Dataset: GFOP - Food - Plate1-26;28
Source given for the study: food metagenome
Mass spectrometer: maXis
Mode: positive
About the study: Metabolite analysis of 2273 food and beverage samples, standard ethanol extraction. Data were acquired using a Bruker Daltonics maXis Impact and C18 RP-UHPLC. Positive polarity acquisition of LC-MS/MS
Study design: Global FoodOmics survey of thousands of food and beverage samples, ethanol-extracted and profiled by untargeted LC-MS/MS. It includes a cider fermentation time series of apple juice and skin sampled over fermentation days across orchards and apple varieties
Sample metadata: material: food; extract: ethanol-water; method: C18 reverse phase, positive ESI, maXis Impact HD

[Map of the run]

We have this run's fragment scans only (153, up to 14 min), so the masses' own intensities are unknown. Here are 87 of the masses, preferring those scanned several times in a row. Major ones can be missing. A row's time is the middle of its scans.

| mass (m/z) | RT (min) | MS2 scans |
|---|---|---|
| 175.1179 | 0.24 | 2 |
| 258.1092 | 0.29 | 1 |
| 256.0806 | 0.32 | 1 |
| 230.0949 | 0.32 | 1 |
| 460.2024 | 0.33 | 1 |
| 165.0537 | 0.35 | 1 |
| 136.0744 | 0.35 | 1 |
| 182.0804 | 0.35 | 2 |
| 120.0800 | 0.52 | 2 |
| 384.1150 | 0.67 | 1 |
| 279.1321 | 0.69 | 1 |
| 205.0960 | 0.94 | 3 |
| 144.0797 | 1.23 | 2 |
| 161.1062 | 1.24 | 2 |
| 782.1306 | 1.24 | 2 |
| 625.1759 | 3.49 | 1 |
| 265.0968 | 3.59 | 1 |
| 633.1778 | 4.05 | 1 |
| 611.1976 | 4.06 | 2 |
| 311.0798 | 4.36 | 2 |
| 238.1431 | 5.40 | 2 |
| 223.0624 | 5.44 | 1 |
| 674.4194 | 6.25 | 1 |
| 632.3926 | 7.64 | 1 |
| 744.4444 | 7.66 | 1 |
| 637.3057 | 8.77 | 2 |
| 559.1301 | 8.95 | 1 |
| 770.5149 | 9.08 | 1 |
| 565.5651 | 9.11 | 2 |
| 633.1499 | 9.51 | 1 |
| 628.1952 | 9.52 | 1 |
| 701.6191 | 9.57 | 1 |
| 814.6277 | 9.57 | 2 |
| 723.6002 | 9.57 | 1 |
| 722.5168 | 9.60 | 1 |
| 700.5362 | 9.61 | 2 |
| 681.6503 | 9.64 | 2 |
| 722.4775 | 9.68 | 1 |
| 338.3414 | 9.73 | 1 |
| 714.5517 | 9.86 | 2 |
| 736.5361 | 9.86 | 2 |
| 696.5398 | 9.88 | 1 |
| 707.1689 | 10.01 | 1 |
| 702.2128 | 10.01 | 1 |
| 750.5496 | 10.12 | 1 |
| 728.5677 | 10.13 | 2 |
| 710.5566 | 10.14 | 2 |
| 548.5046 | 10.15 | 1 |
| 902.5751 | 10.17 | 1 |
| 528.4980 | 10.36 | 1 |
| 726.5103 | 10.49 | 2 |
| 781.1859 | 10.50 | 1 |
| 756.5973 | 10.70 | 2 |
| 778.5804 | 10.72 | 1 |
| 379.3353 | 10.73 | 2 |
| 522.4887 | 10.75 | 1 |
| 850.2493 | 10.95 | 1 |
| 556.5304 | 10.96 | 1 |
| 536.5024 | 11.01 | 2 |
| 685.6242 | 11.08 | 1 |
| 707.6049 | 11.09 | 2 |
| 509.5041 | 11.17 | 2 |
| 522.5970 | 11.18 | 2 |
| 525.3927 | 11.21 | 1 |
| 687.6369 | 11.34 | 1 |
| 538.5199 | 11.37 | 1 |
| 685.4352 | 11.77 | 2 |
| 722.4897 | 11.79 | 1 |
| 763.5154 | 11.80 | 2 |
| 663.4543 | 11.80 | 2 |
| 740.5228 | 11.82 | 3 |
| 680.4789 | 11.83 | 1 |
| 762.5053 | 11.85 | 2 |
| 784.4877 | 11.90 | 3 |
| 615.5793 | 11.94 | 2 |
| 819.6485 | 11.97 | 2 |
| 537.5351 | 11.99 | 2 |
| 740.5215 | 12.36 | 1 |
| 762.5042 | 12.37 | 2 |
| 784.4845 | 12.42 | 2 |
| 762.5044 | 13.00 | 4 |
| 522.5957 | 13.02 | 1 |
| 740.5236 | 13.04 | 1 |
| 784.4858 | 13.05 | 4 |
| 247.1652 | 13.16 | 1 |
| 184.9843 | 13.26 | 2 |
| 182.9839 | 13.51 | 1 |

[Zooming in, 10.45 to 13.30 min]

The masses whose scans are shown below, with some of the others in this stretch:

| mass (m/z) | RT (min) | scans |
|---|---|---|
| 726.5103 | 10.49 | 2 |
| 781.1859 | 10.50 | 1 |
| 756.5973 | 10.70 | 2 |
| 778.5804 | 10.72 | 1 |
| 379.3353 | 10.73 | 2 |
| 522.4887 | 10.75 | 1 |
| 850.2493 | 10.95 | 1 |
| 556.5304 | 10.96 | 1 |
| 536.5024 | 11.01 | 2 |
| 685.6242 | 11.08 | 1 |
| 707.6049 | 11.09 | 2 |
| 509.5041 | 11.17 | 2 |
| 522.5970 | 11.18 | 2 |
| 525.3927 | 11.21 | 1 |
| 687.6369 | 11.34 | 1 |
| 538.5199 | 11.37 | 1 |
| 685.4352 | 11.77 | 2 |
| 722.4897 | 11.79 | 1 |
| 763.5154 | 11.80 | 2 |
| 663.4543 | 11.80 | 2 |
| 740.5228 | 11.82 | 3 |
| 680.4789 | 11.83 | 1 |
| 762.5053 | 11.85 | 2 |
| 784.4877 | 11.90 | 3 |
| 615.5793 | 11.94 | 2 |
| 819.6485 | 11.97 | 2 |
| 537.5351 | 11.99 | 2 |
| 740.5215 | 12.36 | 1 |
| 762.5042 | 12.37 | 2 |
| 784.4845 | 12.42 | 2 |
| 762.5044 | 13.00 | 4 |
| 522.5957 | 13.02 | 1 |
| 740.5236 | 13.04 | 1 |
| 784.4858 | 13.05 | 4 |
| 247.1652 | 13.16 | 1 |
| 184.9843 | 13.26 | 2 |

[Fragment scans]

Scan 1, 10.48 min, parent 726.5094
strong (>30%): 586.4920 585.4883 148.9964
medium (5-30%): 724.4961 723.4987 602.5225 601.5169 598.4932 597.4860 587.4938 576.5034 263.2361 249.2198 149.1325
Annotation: C40H73NO8P+; most likely C40H72NO8P as [M+H]+. No structure assigned. Estimated probability 0.97. Likely class: Glycerophospholipids.

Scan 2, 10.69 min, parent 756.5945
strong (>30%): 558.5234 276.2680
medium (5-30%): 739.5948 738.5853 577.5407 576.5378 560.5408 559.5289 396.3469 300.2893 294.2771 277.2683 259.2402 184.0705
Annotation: C43H82NO9+; most likely C43H81NO9 as [M+H]+. No structure assigned. Estimated probability 0.99. Likely class: Sphingolipids.

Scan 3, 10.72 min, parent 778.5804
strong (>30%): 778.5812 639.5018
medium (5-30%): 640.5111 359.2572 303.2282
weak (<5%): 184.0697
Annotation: Elutes with scan 2, and together they fit one molecule, C43H81NO9, as [M+H]+ there and [M+Na]+ here. Likely the lipid HexCer 37:2;O3 (C43H81NO9, [M+Na]+). This ion alone may not settle the call. Estimated probability 0.89.

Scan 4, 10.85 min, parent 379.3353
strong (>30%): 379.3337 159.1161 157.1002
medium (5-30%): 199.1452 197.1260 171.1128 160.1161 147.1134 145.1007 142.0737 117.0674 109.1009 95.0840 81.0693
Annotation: Ion formula probably C28H43+. Estimated probability 0.77.
Possible structures (probability):
Cc1c2c(cc3c1CCC1(C)C3CCC1C(C)CCC(C)C(C)C)CC(O)CC2 as [M+H-H2O]+ (0.07)
Cc1c2c(cc3c1CCC1(C)C3CCC1C(C)CCC(C)C(C)C)CCC=C2 as [M+H]+ (0.06)
something else (0.87)

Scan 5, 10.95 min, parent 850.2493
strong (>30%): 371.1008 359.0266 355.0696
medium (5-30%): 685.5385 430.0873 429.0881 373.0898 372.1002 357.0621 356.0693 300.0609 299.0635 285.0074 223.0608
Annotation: Reads as siloxane background ion. Estimated probability 0.95.

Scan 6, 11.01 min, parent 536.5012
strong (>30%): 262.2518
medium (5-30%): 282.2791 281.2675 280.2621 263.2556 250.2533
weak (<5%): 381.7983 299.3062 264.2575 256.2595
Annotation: Tentatively the lipid Cer 34:2;O2 (C34H65NO3, [M+H]+). Estimated probability 0.54.

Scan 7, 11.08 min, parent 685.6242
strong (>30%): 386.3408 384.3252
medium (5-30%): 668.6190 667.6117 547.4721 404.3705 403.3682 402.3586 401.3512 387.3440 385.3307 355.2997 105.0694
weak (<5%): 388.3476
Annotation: Precursor loses H2O to 667.6117. Ion formula probably C44H81N2O3+. Estimated probability 0.59.
Possible structures for C44H80N2O3 [M+H]+ (probability):
CCCCCCCCCCCCCCCCCC(=O)NCc1cccc(CNC(=O)CCCCCCCCCCC(O)CCCCCC)c1 (0.26)
something else (0.74)

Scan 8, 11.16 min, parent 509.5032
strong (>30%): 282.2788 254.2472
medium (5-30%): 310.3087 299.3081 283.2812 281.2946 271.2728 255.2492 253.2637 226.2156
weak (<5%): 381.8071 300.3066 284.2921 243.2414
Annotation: [M+H]+ of C32H64N2O2; a weak lead is N-[2-(tetradecanoylamino)ethyl]hexadecanamide, CCCCCCCCCCCCCCCC(=O)NCCNC(=O)CCCCCCCCCCCCC or something close to it. Estimated probability 0.50. Likely class: Fatty Acyls.

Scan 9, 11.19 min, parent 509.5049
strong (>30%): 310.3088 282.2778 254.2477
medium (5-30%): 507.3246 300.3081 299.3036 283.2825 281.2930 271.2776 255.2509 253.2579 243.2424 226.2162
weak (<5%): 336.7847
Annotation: [M+H]+ of C32H64N2O2; a weak lead is N-[2-(tetradecanoylamino)ethyl]hexadecanamide, CCCCCCCCCCCCCCCC(=O)NCCNC(=O)CCCCCCCCCCCCC or something close to it. Estimated probability 0.50. Likely class: Fatty Acyls.

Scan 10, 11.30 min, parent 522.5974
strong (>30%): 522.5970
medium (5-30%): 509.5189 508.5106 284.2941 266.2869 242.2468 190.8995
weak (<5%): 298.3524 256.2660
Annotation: Ion formula probably C36H76N+. A better scan would help confirm this.

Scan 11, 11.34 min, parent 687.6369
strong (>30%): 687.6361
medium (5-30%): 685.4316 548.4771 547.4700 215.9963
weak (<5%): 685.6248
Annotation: Composition C42H84N2NaO3+; not identified further. This ion alone may not settle the call.

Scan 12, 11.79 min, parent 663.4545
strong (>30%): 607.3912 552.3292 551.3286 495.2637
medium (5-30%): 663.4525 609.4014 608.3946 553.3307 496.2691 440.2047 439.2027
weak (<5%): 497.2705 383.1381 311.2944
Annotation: Tris(2,4-di-tert-butylphenyl)phosphate, C42H63O4P, [M+H]+, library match (level 2). SMILES CC(C)(C)c1ccc(OP(=O)(Oc2ccc(C(C)(C)C)cc2C(C)(C)C)Oc2ccc(C(C)(C)C)cc2C(C)(C)C)c(C(C)(C)C)c1. (Organic phosphoric acids and derivatives)

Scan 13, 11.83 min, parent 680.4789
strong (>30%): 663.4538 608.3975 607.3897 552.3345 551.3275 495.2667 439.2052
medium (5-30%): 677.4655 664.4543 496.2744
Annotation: Appears at about the same time as scan 12, and the two masses fit one molecule, C42H63O4P, as [M+H]+ there and [M+NH4]+ here. Precursor loses NH3 to 663.4538. Likely Tris(2,4-di-tert-butylphenyl)phosphate, CC(C)(C)c1ccc(OP(=O)(Oc2ccc(C(C)(C)C)cc2C(C)(C)C)Oc2ccc(C(C)(C)C)cc2C(C)(C)C)c(C(C)(C)C)c1 (C42H63O4P, [M+NH4]+). Estimated probability 0.80. Likely class: Organic phosphoric acids and derivatives.
Possible structures for C42H63O4P [M+NH4]+ (probability):
Tris(2,4-di-tert-butylphenyl)phosphate, CC(C)(C)c1ccc(OP(=O)(Oc2ccc(C(C)(C)C)cc2C(C)(C)C)Oc2ccc(C(C)(C)C)cc2C(C)(C)C)c(C(C)(C)C)c1 (0.80)
something else (0.20)

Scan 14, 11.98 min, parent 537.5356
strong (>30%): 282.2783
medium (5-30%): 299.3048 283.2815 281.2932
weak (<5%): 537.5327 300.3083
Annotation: [M+H]+ of C34H68N2O2; a weak lead is N-[2-(hexadecanoylamino)ethyl]hexadecanamide, CCCCCCCCCCCCCCCC(=O)NCCNC(=O)CCCCCCCCCCCCCCC or something close to it. Estimated probability 0.68. Likely class: Fatty Acyls.

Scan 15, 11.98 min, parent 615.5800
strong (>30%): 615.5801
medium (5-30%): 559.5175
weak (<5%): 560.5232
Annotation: Precursor loses C4H8 to 559.5175. [M+Na]+ of C38H76N2O2; a weak lead is CCCCCCCCCCCCCCCCCC(=O)NCCNC(=O)CCCCCCCCCCCCCCCCC or something close to it. Estimated probability 0.68. Likely class: Fatty Acyls. This ion alone may not settle the call.

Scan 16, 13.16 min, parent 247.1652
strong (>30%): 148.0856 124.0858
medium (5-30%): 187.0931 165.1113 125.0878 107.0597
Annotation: Ion formula probably C12H19N6+. Estimated probability 0.74.

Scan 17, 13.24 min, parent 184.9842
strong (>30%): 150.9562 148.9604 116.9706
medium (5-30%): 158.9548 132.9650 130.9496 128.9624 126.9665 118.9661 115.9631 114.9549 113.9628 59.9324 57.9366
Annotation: Reads as inorganic or metal-containing ion. Estimated probability 0.80.

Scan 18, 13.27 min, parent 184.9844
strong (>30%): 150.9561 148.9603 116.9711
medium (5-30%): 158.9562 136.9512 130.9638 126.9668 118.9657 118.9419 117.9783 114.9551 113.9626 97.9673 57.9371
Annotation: Reads as inorganic or metal-containing ion. Estimated probability 0.80.

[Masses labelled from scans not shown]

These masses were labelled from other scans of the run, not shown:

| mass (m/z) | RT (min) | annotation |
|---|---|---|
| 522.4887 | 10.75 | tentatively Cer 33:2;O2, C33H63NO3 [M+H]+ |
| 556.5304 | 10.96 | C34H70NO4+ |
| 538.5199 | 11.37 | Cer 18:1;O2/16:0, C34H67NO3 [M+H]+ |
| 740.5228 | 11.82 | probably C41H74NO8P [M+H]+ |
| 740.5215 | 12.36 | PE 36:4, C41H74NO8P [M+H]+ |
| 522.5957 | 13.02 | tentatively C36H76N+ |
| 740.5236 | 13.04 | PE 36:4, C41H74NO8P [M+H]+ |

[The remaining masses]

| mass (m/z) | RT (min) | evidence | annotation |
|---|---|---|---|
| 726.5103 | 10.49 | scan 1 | probably C40H72NO8P [M+H]+ |
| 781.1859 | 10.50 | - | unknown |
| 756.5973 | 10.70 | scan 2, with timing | probably [M+H]+ of the molecule that gives 778.5804 (likely HexCer 37:2;O3) |
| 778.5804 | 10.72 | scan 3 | likely HexCer 37:2;O3, C43H81NO9 [M+Na]+ |
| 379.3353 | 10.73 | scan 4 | tentatively C28H43+ |
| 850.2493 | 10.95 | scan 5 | probably a siloxane background ion |
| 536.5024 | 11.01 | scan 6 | tentatively Cer 34:2;O2, C34H65NO3 [M+H]+ |
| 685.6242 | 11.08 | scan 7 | tentatively C44H81N2O3+ |
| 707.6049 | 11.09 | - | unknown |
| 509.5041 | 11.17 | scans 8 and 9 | tentatively N-[2-(tetradecanoylamino)ethyl]hexadecanamide or an isomer, C32H64N2O2 [M+H]+, usually a lab contaminant |
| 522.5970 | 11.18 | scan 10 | tentatively C36H76N+ |
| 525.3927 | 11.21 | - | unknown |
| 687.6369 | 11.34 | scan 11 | probably C42H84N2NaO3+ |
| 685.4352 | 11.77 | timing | probably [M+Na]+ of the molecule that gives 663.4543 (putatively Tris(2,4-di-tert-butylphenyl)phosphate), usually a lab contaminant |
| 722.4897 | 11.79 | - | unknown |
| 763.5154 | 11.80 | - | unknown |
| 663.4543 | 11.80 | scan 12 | putatively Tris(2,4-di-tert-butylphenyl)phosphate, C42H63O4P [M+H]+, usually a lab contaminant |
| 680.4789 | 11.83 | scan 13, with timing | probably [M+NH4]+ of the molecule that gives 663.4543 (putatively Tris(2,4-di-tert-butylphenyl)phosphate), usually a lab contaminant |
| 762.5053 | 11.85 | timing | probably [M+Na]+ of the molecule that gives 740.5228 (C41H74NO8P) |
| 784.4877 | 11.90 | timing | probably [M+2Na-H]+ of the molecule that gives 740.5228 (C41H74NO8P) |
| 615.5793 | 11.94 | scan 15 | tentatively CCCCCCCCCCCCCCCCCC(=O)NCCNC(=O)CCCCCCCCCCCCCCCCC or an isomer, C38H76N2O2 [M+Na]+, usually a lab contaminant |
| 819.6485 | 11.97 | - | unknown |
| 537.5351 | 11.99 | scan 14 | tentatively N-[2-(hexadecanoylamino)ethyl]hexadecanamide or an isomer, C34H68N2O2 [M+H]+, usually a lab contaminant |
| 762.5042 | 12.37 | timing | probably [M+Na]+ of the molecule that gives 740.5215 (PE 36:4) |
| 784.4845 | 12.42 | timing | probably [M+2Na-H]+ of the molecule that gives 740.5215 (PE 36:4) |
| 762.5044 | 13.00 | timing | probably [M+Na]+ of the molecule that gives 740.5236 (PE 36:4) |
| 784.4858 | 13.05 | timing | probably [M+2Na-H]+ of the molecule that gives 740.5236 (PE 36:4) |
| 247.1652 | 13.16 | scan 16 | tentatively C12H19N6+ |
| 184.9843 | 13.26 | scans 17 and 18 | probably an inorganic or metal-containing ion |

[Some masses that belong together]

- At 10.72 min, 2 masses probably come from one molecule, likely HexCer 37:2;O3 (C43H81NO9): 778.5804 [M+Na]+ and 756.5973 [M+H]+.
- At 11.80 min, 3 masses probably come from one molecule, putatively Tris(2,4-di-tert-butylphenyl)phosphate (C42H63O4P), usually a lab contaminant: 663.4543 [M+H]+, 685.4352 [M+Na]+ and 680.4789 [M+NH4]+.
- At 11.82 min, 3 masses probably come from one molecule, C41H74NO8P: 740.5228 [M+H]+, 762.5053 [M+Na]+ and 784.4877 [M+2Na-H]+.
- At 12.36 min, 3 masses probably come from one molecule, PE 36:4 (C41H74NO8P): 740.5215 [M+H]+, 762.5042 [M+Na]+ and 784.4845 [M+2Na-H]+.
- At 13.04 min, 3 masses probably come from one molecule, PE 36:4 (C41H74NO8P): 740.5236 [M+H]+, 762.5044 [M+Na]+ and 784.4858 [M+2Na-H]+.